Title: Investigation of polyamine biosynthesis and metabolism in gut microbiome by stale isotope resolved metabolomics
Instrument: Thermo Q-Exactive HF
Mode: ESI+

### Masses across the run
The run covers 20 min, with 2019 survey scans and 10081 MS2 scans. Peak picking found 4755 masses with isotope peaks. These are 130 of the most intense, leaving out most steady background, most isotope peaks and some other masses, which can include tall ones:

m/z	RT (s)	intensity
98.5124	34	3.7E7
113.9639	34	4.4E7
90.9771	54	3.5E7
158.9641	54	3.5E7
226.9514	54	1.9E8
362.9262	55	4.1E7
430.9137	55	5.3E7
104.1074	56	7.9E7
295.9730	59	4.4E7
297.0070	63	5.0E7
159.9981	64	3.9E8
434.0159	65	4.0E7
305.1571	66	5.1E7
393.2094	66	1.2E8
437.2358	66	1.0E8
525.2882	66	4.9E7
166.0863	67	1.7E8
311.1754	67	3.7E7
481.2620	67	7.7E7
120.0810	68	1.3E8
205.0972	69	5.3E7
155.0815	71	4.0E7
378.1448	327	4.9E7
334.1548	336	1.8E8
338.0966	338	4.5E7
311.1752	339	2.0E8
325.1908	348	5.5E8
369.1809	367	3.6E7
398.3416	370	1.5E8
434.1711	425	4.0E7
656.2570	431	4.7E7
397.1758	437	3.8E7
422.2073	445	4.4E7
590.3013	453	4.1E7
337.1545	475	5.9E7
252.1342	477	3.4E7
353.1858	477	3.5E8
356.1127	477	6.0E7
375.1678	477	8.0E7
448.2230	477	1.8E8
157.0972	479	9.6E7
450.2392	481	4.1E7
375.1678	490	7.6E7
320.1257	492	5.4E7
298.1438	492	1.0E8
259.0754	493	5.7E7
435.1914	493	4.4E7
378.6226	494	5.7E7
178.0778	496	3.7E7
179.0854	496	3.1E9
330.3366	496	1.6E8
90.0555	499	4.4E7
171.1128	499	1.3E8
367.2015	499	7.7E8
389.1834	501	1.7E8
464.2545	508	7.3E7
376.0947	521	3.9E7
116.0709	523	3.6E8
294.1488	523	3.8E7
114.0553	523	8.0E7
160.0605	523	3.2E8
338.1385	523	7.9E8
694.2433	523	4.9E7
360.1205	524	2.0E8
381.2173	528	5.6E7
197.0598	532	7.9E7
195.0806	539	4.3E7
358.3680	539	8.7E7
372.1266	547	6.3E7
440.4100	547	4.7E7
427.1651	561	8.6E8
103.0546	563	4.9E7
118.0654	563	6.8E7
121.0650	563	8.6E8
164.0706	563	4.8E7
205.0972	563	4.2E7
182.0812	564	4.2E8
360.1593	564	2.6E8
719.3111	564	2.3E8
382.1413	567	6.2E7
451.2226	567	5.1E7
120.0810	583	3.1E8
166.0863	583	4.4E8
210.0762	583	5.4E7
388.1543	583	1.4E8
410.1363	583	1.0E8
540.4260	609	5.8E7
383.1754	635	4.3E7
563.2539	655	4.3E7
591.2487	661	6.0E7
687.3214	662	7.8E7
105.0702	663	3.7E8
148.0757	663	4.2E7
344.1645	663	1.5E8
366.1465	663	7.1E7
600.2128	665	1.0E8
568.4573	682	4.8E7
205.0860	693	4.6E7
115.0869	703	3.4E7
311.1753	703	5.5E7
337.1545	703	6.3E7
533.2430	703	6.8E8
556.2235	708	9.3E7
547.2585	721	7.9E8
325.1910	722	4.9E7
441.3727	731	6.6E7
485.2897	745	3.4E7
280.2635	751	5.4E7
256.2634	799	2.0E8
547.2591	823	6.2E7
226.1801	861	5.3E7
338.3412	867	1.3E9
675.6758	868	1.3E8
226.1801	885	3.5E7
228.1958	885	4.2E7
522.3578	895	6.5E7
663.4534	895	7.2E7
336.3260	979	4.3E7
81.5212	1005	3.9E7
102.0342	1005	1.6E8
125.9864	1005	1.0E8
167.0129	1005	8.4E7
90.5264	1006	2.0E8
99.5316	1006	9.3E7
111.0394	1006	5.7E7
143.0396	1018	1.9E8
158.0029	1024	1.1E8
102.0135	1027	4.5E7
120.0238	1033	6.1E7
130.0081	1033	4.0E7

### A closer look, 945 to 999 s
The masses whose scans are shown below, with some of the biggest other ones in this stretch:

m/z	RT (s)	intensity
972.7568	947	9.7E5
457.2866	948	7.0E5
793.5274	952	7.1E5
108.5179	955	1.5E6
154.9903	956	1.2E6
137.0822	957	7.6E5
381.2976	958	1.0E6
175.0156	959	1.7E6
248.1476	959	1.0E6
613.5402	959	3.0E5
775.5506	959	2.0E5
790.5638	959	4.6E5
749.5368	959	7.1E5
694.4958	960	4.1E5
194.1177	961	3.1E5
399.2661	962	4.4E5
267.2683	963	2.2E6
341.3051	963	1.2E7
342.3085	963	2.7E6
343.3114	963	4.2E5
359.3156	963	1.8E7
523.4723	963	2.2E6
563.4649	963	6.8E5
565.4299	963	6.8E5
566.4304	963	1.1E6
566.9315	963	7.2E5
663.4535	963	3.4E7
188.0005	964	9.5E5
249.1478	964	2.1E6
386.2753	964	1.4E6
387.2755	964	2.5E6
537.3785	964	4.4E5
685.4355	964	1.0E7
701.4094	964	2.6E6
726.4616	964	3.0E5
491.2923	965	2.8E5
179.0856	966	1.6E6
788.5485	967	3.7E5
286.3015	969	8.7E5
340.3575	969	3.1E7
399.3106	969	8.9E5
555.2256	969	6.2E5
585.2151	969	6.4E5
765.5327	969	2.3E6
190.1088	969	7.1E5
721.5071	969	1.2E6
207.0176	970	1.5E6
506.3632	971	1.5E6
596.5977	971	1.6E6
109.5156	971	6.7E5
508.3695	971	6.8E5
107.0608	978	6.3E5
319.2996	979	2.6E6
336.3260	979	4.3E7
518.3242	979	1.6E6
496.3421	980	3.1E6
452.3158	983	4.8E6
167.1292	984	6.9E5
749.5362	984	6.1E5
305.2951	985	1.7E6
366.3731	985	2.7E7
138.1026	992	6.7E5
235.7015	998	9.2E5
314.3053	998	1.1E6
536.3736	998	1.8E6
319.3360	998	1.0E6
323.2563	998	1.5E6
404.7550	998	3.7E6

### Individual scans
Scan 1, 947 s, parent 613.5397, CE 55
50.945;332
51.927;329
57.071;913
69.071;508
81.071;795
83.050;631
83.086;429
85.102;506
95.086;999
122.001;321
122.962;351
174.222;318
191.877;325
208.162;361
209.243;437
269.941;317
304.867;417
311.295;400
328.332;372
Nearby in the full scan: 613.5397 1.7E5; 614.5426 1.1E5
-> Ion formula probably C37H73O6+. Confidence 0.51.
Candidates for C37H72O6 [M+H]+, with the chance of each: CCCCCCCCCCCCCCCC(=O)OCC(CO)(CO)COC(=O)CCCCCCCCCCCCCCC (16%); CCCCCCCCCCCCCCCC(=O)OC(CCCCCCCCC)CCCCCCCC(=O)OCC(O)CO (4%); (2-heptadecanoyloxy-3-hydroperoxypropyl) heptadecanoate, CCCCCCCCCCCCCCCCC(=O)OCC(COO)OC(=O)CCCCCCCCCCCCCCCC (3%); CCCCCCCCCCCCCCCC(=O)OCC(COCCO)OC(=O)CCCCCCCCCCCCCCC (3%); CCCCCCCCCCCCCCCC(=O)OC(CCCCCCCCCCC)CCCCCC(=O)OCC(O)CO (3%); not listed (71%)
Annotated peaks: 57.071 = C4H9+; 69.071 = C5H9+; 81.071 = C6H9+; 83.050 = C5H7O+; 83.086 = C6H11+; 85.102 = C6H13+; 95.086 = C7H11+

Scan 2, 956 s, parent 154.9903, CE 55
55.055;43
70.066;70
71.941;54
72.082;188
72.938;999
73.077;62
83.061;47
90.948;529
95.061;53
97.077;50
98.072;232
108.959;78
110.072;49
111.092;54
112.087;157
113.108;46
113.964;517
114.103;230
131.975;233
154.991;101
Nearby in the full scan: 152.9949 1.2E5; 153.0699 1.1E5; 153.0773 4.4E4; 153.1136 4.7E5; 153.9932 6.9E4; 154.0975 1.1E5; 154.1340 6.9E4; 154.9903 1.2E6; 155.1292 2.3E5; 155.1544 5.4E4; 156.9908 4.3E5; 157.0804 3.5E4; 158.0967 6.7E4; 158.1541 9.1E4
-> Not annotated.

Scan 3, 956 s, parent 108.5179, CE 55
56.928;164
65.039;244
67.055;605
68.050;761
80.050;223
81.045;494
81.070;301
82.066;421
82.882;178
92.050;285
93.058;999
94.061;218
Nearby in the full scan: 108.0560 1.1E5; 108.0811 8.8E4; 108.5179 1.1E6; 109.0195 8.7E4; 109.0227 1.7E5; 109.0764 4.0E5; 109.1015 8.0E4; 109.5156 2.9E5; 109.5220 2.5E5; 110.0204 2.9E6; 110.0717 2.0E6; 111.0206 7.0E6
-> Unknown.

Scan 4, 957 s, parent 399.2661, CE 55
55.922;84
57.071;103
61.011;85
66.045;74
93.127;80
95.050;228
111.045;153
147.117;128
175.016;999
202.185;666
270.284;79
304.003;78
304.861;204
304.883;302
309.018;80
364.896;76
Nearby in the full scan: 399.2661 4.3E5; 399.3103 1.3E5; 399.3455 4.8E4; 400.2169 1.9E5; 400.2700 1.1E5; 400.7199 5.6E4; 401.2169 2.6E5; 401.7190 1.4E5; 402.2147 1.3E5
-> Ion formula probably C22H40O4P+. Confidence 0.77.
Candidates for C22H39O4P [M+H]+, with the chance of each: bis(2-ethylhexyl) phenyl phosphate, CCCCC(CC)COP(=O)(OCC(CC)CCCC)Oc1ccccc1 (23%); bis(6-methylheptyl) phenyl phosphate, CC(C)CCCCCOP(=O)(OCCCCCC(C)C)Oc1ccccc1 (18%); dioctan-2-yl phenyl phosphate, CCCCCCC(C)OP(=O)(Oc1ccccc1)OC(C)CCCCCC (4%); not listed (55%)
Annotated peaks: 57.071 = C4H9+; 95.050 = C6H7O+; 147.117 = C11H15+; 175.016 = C6H8O4P+

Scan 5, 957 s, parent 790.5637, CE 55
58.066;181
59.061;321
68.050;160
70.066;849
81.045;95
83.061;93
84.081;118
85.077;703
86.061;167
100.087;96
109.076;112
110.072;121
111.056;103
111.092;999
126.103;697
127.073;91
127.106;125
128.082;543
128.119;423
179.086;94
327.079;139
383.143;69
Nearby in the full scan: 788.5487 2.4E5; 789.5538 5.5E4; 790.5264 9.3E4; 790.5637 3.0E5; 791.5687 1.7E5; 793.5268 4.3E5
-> Low-mass fragments fit 128.119 C6H14N3+, 128.082 C5H10N3O+, 126.103 C6H12N3+, 111.092 C6H11N2+, 111.056 C5H7N2O+, 110.072 C5H8N3+, 109.076 C6H9N2+, 100.087 C4H10N3+, 86.061 C4H8NO+, 85.077 C4H9N2+, 84.081 C5H10N+, 83.061 C4H7N2+, 81.045 C4H5N2+.

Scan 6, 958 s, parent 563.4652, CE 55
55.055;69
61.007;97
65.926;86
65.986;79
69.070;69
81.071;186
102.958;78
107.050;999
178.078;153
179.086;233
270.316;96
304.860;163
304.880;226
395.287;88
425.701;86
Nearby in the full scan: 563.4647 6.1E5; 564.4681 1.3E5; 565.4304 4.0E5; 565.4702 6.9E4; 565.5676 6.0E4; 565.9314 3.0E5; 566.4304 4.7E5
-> Low-mass fragments fit 107.050 C7H7O+, 81.071 C6H9+, 69.070 C5H9+.

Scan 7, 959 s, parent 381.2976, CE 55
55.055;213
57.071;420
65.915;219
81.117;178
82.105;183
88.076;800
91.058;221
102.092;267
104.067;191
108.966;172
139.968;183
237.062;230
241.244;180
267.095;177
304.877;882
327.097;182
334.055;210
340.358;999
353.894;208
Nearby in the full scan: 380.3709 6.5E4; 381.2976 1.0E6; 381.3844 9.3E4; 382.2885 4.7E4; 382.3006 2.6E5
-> The ion is C21H42NaO4+. Another ion of the same compound would help confirm this. Much of the strong signal is not assigned to this ion.

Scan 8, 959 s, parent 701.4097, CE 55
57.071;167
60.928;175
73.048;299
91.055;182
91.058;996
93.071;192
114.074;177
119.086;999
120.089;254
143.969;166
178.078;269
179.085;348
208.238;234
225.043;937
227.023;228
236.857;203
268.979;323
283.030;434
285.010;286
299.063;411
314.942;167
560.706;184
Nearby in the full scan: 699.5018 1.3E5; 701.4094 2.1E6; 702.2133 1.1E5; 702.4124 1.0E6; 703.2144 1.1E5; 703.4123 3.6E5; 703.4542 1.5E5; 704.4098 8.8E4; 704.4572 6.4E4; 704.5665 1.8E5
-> The ion is C42H63KO4P+. Another ion of the same compound would help confirm this.

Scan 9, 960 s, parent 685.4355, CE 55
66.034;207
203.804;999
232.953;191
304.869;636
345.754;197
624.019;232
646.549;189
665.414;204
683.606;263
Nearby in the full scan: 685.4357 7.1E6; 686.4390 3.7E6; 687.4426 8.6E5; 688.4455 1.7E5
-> Ion formula probably C42H63NaO4P+. Another ion of the same compound would help confirm this. Much of the strong signal is not assigned to this ion.

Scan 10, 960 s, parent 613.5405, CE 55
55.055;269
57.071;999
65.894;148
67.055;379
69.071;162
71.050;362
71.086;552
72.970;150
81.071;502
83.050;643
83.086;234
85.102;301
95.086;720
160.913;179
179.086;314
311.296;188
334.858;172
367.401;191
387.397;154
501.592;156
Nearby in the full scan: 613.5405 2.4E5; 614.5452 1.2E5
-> Ion C37H73O6+, likely [M+H]+ of C37H72O6; structure open. Confidence 0.76.
Candidates for C37H72O6 [M+H]+, with the chance of each: CCCCCCCCCCCCCCCC(=O)OCC(CO)(CO)COC(=O)CCCCCCCCCCCCCCC (24%); CCCCCCCCCCCCCCCC(=O)OCC(COCCO)OC(=O)CCCCCCCCCCCCCCC (5%); CCCCCCCCCCCCCCCC(=O)OC(CCCCCCCCC)CCCCCCCC(=O)OCC(O)CO (4%); not listed (67%)
Annotated peaks: 55.055 = C4H7+; 57.071 = C4H9+; 67.055 = C5H7+; 69.071 = C5H9+; 71.050 = C4H7O+; 71.086 = C5H11+; 81.071 = C6H9+; 83.050 = C5H7O+; 83.086 = C6H11+; 85.102 = C6H13+; 95.086 = C7H11+; 311.296 = C20H39O2+

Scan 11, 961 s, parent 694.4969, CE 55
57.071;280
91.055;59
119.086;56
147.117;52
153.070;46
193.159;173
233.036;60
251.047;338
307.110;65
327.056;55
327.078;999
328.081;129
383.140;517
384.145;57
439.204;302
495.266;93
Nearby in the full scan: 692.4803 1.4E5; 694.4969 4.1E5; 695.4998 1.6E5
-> Ion formula probably C43H69NO4P+. Confidence 0.73.
Annotated peaks: 57.071 = C4H9+; 91.055 = C7H7+; 119.086 = C9H11+; 147.117 = C11H15+; 153.070 = C12H9+; 193.159 = C13H21O+; 233.036 = C12H10O3P+; 251.047 = C12H12O4P+; 307.110 = C16H20O4P+; 327.078 = C18H16O4P+; 439.204 = C26H32O4P+

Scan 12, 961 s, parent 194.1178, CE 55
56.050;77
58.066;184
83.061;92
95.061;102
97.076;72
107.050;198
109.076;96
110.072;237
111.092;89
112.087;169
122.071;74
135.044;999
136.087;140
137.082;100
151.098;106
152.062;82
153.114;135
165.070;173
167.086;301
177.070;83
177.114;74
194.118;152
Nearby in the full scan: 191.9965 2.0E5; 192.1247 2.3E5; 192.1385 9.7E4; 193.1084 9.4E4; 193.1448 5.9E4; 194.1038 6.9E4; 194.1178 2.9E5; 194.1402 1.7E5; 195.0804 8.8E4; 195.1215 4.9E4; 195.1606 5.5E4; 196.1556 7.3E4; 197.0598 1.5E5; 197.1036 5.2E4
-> The ion is C11H16NO2+. Confidence 0.96.
Annotated peaks: 56.050 = C3H6N+; 58.066 = C3H8N+; 107.050 = C7H7O+ (C4H9NO lost); 135.044 = C8H7O2+ (C3H9N lost); 194.118 = C11H16NO2+ (precursor)

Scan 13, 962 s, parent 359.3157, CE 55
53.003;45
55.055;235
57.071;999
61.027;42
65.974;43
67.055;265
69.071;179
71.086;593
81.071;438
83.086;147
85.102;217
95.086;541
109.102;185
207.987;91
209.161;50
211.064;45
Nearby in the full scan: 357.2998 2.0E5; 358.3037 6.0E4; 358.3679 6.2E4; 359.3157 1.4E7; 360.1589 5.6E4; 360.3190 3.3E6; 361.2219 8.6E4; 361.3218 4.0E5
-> [M+H]+ of MG 18:0, C21H42O4. Confidence 0.92.
Annotated peaks: 53.003 = C3HO+; 55.055 = C4H7+; 57.071 = C4H9+; 67.055 = C5H7+; 69.071 = C5H9+; 71.086 = C5H11+; 81.071 = C6H9+; 83.086 = C6H11+; 85.102 = C6H13+; 95.086 = C7H11+; 109.102 = C8H13+

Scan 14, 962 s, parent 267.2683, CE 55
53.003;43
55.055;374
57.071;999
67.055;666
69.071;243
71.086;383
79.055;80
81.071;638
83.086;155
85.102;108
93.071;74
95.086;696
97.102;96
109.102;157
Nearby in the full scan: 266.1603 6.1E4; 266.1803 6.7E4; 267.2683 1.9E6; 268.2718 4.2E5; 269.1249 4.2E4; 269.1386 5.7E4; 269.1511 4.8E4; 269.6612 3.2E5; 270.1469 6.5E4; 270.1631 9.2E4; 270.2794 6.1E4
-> The ion is C18H35O+. Confidence 1.00. Likely class: Fatty Acyls.
Annotated peaks: 55.055 = C4H7+; 57.071 = C4H9+; 67.055 = C5H7+; 69.071 = C5H9+; 71.086 = C5H11+; 79.055 = C6H7+; 81.071 = C6H9+; 83.086 = C6H11+; 85.102 = C6H13+; 93.071 = C7H9+; 95.086 = C7H11+; 97.102 = C7H13+; 109.102 = C8H13+

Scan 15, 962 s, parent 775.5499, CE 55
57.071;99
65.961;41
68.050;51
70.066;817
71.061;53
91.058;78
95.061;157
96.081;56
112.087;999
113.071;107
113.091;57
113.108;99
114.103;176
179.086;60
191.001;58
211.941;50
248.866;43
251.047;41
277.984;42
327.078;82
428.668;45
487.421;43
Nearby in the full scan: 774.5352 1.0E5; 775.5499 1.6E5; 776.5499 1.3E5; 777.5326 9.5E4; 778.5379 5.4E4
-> Low-mass fragments fit 114.103 C5H12N3+, 113.108 C6H13N2+, 113.071 C5H9N2O+, 112.087 C5H10N3+, 96.081 C6H10N+, 95.061 C5H7N2+, 70.066 C4H8N+, 68.050 C4H6N+.

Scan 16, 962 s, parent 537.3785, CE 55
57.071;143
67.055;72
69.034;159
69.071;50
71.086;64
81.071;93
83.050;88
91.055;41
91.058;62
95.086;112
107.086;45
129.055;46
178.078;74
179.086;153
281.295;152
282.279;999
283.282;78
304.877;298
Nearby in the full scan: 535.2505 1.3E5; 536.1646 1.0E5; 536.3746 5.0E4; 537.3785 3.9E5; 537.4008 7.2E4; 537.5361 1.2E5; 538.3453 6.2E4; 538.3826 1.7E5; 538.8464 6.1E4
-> Low-mass fragments fit 95.086 C7H11+, 83.050 C5H7O+, 81.071 C6H9+, 71.086 C5H11+, 69.071 C5H9+.

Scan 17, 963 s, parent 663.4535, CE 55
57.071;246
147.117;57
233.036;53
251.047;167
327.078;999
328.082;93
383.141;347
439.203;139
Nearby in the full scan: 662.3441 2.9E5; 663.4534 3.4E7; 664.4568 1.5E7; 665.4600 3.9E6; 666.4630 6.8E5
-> Ion C42H64O4P+, likely [M+H]+ of C42H63O4P; structure open.

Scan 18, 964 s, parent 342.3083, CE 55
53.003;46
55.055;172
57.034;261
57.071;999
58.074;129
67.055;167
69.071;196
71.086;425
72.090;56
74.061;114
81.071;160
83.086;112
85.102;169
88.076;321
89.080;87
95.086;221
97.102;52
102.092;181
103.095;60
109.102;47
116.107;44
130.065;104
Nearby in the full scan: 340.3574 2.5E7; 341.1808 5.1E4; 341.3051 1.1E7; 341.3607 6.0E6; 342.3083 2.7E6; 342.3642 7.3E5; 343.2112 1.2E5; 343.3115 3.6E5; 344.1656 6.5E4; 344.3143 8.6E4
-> Ion formula probably C21H41O3+. The selected precursor is its M+1 isotope peak. Confidence 0.82.

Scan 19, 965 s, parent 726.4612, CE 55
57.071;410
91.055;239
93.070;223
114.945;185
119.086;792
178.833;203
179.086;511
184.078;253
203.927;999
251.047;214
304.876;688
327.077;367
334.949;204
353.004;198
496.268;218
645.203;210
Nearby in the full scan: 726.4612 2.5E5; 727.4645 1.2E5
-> Low-mass fragments fit 119.086 C9H11+, 93.070 C7H9+, 91.055 C7H7+.

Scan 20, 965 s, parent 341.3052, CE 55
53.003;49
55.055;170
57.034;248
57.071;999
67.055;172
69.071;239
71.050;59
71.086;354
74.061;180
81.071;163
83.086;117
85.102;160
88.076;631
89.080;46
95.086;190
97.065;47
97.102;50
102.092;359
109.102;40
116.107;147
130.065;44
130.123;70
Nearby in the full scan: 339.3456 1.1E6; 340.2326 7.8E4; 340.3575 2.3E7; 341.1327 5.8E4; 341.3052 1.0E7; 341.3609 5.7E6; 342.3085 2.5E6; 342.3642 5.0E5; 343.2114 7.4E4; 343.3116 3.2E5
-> Probably MG 18:0, C21H42O4, as [M+H-H2O]+. Confidence 0.75.
Annotated peaks: 53.003 = C3HO+; 55.055 = C4H7+; 57.034 = C3H5O+; 57.071 = C4H9+; 67.055 = C5H7+; 69.071 = C5H9+; 71.050 = C4H7O+; 71.086 = C5H11+; 81.071 = C6H9+; 83.086 = C6H11+; 85.102 = C6H13+; 95.086 = C7H11+; 97.065 = C6H9O+; 97.102 = C7H13+; 109.102 = C8H13+

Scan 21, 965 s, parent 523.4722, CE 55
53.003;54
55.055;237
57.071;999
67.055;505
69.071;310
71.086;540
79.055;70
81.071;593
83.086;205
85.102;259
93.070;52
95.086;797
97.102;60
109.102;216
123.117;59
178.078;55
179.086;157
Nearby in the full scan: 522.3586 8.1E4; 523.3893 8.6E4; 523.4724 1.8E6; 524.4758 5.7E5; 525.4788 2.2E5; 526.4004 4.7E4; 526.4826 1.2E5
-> Ion C33H63O4+, likely [M+H-H2O]+ of C33H64O5; structure open. Confidence 0.92. Likely class: Glycerolipids.
Annotated peaks: 53.003 = C3HO+; 55.055 = C4H7+; 57.071 = C4H9+; 67.055 = C5H7+; 69.071 = C5H9+; 71.086 = C5H11+; 79.055 = C6H7+; 81.071 = C6H9+; 83.086 = C6H11+; 85.102 = C6H13+; 93.070 = C7H9+; 95.086 = C7H11+; 97.102 = C7H13+; 109.102 = C8H13+; 123.117 = C9H15+

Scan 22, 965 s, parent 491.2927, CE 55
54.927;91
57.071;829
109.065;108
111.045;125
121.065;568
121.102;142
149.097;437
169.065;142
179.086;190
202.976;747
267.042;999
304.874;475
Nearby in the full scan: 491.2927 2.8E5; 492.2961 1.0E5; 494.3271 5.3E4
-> Ion C28H44O5P+, likely [M+H]+ of C28H43O5P; structure open. A better scan would help confirm this. Confidence 0.87.
Annotated peaks: 57.071 = C4H9+; 109.065 = C7H9O+; 111.045 = C6H7O2+; 121.065 = C8H9O+; 121.102 = C9H13+; 149.097 = C10H13O+; 169.065 = C12H9O+; 179.086 = C14H11+; 267.042 = C12H12O5P+

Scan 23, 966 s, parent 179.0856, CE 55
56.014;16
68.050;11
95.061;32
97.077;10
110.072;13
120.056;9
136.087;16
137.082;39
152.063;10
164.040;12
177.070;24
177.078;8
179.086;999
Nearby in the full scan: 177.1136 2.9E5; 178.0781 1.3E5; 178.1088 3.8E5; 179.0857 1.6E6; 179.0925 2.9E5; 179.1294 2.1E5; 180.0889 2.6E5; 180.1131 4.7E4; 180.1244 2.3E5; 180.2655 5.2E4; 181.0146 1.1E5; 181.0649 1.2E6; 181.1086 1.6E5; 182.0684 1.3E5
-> The ion is C14H11+. A better scan would help confirm this.

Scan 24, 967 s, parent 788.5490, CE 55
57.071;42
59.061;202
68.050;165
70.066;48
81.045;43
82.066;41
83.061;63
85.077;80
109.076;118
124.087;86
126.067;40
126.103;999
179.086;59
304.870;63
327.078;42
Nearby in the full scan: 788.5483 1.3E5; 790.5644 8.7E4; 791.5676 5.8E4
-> Low-mass fragments fit 126.103 C6H12N3+, 124.087 C6H10N3+, 109.076 C6H9N2+, 85.077 C4H9N2+, 83.061 C4H7N2+.

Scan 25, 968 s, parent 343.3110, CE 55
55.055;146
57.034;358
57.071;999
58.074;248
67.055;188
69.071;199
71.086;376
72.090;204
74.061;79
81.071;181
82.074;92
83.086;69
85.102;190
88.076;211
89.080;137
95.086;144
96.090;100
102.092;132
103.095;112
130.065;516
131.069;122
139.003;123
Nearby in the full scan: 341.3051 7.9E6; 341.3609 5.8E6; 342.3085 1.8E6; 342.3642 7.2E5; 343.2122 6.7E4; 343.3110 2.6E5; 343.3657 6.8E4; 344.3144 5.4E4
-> Low-mass fragments fit 130.065 C9H8N+, 102.092 C5H12NO+, 95.086 C7H11+, 88.076 C4H10NO+, 83.086 C6H11+.

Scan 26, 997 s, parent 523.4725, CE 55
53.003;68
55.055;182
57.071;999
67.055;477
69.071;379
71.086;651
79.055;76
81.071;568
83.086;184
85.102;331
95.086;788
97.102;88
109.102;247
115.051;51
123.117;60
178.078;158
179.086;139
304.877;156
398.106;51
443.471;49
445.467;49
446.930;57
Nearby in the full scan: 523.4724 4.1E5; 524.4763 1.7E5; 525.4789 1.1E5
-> Ion C33H63O4+, likely [M+H-H2O]+ of C33H64O5; structure open. Confidence 0.92.
Annotated peaks: 53.003 = C3HO+; 55.055 = C4H7+; 57.071 = C4H9+; 67.055 = C5H7+; 69.071 = C5H9+; 71.086 = C5H11+; 79.055 = C6H7+; 81.071 = C6H9+; 83.086 = C6H11+; 85.102 = C6H13+; 95.086 = C7H11+; 97.102 = C7H13+; 109.102 = C8H13+; 123.117 = C9H15+

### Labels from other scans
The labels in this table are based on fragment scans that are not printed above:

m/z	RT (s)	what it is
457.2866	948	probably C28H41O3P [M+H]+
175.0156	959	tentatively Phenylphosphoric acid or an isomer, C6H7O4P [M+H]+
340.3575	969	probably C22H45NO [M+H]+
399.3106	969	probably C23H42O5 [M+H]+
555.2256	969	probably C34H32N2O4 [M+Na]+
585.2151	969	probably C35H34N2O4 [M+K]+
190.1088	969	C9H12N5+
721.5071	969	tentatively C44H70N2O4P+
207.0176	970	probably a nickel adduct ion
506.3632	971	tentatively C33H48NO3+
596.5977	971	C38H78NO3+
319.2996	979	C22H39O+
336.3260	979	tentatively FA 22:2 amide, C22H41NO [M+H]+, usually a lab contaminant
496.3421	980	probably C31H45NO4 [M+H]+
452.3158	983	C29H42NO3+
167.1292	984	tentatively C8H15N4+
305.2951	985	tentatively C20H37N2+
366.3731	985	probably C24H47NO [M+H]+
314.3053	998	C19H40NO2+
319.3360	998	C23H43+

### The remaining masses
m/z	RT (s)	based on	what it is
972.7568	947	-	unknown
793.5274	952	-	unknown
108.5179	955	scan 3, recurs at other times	unknown (perhaps background, or a peak's tail)
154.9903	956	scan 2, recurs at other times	unknown (perhaps background, or a peak's tail)
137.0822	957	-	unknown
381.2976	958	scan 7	probably C21H42NaO4+ (the spectrum may be mixed)
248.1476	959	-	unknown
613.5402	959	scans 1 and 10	probably C37H72O6 [M+H]+
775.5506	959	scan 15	unknown
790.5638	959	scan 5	unknown
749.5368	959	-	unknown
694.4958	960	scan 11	tentatively C43H69NO4P+
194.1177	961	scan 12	C11H16NO2+
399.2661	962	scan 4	tentatively C22H40O4P+
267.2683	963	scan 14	C18H35O+
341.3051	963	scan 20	likely MG 18:0, C21H42O4 [M+H-H2O]+
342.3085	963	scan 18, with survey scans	probably an isotope peak of 341.3051
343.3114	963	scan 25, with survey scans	probably an isotope peak of 341.3051
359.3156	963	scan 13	MG 18:0, C21H42O4 [M+H]+
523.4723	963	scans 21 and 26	probably C33H64O5 [M+H-H2O]+
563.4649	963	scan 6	unknown
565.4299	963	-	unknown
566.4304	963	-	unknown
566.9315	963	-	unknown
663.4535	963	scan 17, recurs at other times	probably C42H63O4P [M+H]+ (perhaps background, or a peak's tail)
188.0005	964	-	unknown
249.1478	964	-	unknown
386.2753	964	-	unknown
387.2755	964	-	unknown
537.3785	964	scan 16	unknown
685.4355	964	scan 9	tentatively C42H63NaO4P+ (the spectrum may be mixed)
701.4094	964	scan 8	probably C42H63KO4P+
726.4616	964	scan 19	unknown
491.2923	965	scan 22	probably C28H43O5P [M+H]+
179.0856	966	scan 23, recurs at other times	probably C14H11+ (perhaps background, or a peak's tail)
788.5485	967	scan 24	unknown
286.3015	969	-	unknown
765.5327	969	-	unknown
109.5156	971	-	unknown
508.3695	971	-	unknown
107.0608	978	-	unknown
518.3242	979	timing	probably [M+Na]+ of the molecule that gives 496.3421 (C31H45NO4)
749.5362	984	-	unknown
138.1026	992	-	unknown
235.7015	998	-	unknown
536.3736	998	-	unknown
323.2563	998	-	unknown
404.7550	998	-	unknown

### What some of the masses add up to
- At 980 s, 2 masses probably come from one molecule, C31H45NO4: 496.3421 [M+H]+ and 518.3242 [M+Na]+.